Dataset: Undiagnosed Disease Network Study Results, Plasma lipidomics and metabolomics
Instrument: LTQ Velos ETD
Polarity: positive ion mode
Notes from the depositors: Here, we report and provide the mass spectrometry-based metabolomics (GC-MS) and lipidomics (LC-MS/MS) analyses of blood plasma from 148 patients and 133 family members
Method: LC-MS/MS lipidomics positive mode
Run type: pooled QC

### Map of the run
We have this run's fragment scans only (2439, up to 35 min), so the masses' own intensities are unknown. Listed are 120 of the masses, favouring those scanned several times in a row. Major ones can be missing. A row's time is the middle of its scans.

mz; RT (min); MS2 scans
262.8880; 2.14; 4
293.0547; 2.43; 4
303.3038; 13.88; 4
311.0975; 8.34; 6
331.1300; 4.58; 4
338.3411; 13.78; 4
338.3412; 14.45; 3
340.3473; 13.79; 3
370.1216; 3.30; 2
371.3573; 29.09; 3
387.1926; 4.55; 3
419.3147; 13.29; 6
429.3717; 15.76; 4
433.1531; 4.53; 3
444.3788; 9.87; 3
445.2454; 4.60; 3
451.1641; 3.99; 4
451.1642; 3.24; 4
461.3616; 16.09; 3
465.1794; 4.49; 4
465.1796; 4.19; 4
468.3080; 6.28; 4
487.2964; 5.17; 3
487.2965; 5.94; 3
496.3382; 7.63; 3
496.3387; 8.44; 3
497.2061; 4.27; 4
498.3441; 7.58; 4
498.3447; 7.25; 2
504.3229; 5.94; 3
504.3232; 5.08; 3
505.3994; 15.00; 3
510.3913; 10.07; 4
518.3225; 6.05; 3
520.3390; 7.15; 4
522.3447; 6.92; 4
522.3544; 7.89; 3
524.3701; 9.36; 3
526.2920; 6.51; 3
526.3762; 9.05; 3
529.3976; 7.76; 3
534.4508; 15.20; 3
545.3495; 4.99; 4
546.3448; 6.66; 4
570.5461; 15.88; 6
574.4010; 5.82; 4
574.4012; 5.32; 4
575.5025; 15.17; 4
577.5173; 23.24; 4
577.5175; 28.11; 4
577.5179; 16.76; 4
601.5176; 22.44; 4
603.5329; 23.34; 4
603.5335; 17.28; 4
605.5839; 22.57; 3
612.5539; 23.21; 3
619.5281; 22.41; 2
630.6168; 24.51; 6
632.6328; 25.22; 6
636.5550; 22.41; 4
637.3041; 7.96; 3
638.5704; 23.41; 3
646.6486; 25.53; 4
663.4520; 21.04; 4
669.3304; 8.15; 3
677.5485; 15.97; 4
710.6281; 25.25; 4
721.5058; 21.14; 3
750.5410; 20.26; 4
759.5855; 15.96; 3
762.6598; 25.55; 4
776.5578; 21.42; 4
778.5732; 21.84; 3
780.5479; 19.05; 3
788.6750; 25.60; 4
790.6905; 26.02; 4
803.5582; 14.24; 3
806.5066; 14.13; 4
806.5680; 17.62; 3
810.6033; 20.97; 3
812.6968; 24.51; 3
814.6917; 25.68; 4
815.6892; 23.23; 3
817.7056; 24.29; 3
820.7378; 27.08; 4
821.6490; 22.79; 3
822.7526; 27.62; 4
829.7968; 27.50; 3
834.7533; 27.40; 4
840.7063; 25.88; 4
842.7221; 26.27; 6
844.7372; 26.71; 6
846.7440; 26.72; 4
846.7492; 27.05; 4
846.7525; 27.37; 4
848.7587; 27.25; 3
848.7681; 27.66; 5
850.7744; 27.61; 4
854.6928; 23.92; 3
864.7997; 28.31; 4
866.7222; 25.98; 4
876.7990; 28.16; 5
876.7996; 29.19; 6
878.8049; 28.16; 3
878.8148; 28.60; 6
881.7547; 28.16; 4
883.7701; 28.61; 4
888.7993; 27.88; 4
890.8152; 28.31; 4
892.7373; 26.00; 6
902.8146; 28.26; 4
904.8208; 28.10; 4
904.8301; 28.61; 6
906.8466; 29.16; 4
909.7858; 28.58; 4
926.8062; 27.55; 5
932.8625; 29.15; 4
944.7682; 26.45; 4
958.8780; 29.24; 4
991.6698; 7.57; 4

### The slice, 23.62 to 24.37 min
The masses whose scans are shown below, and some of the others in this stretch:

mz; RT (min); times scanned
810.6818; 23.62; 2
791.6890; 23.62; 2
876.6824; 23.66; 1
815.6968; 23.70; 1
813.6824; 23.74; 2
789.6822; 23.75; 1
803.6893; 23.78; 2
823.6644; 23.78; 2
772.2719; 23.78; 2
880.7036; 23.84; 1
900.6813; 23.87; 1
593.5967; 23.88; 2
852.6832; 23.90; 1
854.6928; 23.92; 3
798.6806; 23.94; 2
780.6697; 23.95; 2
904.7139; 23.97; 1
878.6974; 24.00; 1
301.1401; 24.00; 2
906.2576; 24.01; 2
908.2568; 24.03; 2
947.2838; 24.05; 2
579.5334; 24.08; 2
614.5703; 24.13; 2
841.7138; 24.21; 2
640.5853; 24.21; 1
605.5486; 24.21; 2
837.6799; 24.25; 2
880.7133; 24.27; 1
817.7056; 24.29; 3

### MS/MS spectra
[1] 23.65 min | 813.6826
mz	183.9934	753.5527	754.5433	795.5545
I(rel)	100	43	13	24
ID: Tentative composition C47H94N2O6P+. This scan alone may not settle the call.

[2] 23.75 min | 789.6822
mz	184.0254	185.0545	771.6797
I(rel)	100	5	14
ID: Tentative composition C45H94N2O6P+. This scan alone may not settle the call.

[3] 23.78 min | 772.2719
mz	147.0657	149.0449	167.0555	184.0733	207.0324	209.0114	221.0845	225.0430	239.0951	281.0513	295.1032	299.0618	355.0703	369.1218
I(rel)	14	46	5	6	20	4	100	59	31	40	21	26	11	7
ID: By mass alone: 149.0449 C5H9O5+, 147.0657 C6H11O4+.

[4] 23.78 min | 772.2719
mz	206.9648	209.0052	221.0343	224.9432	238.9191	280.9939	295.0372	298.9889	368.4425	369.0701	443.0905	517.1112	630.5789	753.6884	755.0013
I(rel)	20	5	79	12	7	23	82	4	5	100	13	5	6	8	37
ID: Likely siloxane background ion. This scan alone may not settle the call.

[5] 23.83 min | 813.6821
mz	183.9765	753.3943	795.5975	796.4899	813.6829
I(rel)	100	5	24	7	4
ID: Composition C47H94N2O6P+; not identified further. This scan alone may not settle the call.

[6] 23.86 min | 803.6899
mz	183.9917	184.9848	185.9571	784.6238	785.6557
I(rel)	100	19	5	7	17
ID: Tentative composition C46H94N2O6P+. What was isolated is the M+2 isotope of that ion.

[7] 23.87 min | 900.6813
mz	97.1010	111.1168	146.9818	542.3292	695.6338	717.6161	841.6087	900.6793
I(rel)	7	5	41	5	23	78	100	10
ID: Likely formula C52H96NO7P ([M+Na]+, ion C52H96NNaO7P+). Likely class: Glycerophospholipids.
Peak assignments:
  97.1010 = C7H13+
  111.1168 = C8H15+
  146.9818 = C2H5NaO4P+
  695.6338 = C47H83O3+
  841.6087 = C49H87NaO7P+ (C3H9N lost)
  900.6793 = C52H96NNaO7P+ precursor

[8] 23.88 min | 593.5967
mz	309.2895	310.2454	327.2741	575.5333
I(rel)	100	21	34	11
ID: Tentative composition C38H77N2O2+. This scan alone may not settle the call.
Peak assignments:
  309.2895 = C19H37N2O+
Candidates for C38H76N2O2 [M+H]+, with the chance of each:
  CCCCCCCCCCCCCCCCCC(=O)NCCNC(=O)CCCCCCCCCCCCCCCCC: 24%
  something else: 76%

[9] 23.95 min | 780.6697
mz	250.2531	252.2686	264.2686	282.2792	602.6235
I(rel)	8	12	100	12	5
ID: Likely formula C47H91NO8 ([M+H-H2O]+, ion C47H90NO7+). Likely class: Sphingolipids.
Peak assignments:
  250.2531 = C17H32N+
  252.2686 = C17H34N+
  264.2686 = C18H34N+
  282.2792 = C18H36NO+
  602.6235 = C41H80NO+

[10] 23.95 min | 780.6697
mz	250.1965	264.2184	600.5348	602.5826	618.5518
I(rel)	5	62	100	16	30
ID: Composition C47H90NO7+; not identified further. This scan alone may not settle the call.

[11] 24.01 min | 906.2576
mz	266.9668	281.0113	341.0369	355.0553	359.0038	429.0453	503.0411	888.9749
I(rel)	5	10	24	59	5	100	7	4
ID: Likely siloxane background ion. This scan alone may not settle the call.

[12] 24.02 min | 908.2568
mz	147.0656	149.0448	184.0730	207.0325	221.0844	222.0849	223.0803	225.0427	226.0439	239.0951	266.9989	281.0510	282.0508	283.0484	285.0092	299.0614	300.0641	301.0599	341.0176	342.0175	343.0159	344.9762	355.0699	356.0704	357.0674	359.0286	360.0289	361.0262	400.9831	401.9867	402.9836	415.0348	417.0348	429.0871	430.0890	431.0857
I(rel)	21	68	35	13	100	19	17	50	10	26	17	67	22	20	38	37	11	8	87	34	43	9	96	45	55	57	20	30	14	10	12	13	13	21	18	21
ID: By mass alone: 149.0448 C5H9O5+, 147.0656 C6H11O4+.

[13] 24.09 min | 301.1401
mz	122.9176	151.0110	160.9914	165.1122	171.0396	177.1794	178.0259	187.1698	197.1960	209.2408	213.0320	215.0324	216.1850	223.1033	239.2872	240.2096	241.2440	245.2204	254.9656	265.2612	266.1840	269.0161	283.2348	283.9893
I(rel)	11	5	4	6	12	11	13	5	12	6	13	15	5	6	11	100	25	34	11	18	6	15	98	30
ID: Composition C16H22NaO4+; not identified further. This ion alone may not settle the call.

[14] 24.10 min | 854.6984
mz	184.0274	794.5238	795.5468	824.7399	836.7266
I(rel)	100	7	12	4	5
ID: Tentative composition C50H97NO7P+. This scan alone may not settle the call.
Peak assignments:
  184.0274 = C8H9O3P+•

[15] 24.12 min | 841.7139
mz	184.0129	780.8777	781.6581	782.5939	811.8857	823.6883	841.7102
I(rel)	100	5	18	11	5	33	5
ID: Probably SM 44:2;O2, C49H97N2O6P, as [M+H]+. This scan alone may not settle the call.
Peak assignments:
  781.6581 = C46H90N2O5P+ (C3H8O lost)
  841.7102 = C49H98N2O6P+ precursor

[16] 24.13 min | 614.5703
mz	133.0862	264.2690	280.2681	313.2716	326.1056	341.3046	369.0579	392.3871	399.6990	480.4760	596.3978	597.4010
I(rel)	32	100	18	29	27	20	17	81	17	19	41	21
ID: Tentative composition C37H76NO5+. This scan alone may not settle the call.

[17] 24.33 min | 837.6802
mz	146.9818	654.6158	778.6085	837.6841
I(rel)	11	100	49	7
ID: Probably SM 42:1;O2, C47H95N2O6P, as [M+Na]+.
Peak assignments:
  146.9818 = C2H5NaO4P+
  654.6158 = C42H81NNaO2+
  778.6085 = C44H86NNaO6P+ (C3H9N lost)
  837.6841 = C47H95N2NaO6P+ precursor

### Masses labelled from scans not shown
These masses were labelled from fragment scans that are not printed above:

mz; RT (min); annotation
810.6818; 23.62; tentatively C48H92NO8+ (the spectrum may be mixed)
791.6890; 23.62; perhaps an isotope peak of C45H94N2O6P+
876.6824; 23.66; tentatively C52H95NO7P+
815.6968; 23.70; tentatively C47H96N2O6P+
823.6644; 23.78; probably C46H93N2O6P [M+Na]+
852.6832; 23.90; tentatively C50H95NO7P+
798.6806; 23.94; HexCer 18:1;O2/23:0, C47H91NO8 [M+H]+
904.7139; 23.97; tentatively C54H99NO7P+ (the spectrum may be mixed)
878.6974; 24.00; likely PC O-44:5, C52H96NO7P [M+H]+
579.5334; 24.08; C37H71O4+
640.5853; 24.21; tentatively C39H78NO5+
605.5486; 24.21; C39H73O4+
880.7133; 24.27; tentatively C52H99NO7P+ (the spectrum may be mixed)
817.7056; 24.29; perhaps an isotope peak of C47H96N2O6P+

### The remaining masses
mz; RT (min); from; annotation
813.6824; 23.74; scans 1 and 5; tentatively C47H94N2O6P+
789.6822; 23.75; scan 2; tentatively C45H94N2O6P+
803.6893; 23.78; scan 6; perhaps an isotope peak of C46H94N2O6P+
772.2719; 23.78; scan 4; probably a siloxane background ion
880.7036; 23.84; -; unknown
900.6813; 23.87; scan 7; probably C52H96NO7P [M+Na]+
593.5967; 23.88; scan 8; tentatively C38H77N2O2+
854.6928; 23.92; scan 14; tentatively C50H97NO7P+
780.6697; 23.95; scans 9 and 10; probably C47H91NO8 [M+H-H2O]+
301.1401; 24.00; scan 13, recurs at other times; probably C16H22NaO4+ (perhaps background, or a peak's tail)
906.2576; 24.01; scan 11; probably a siloxane background ion
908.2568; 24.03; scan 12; unknown
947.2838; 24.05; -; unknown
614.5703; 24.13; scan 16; tentatively C37H76NO5+
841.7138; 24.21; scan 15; likely SM 44:2;O2, C49H97N2O6P [M+H]+
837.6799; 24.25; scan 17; likely SM 42:1;O2, C47H95N2O6P [M+Na]+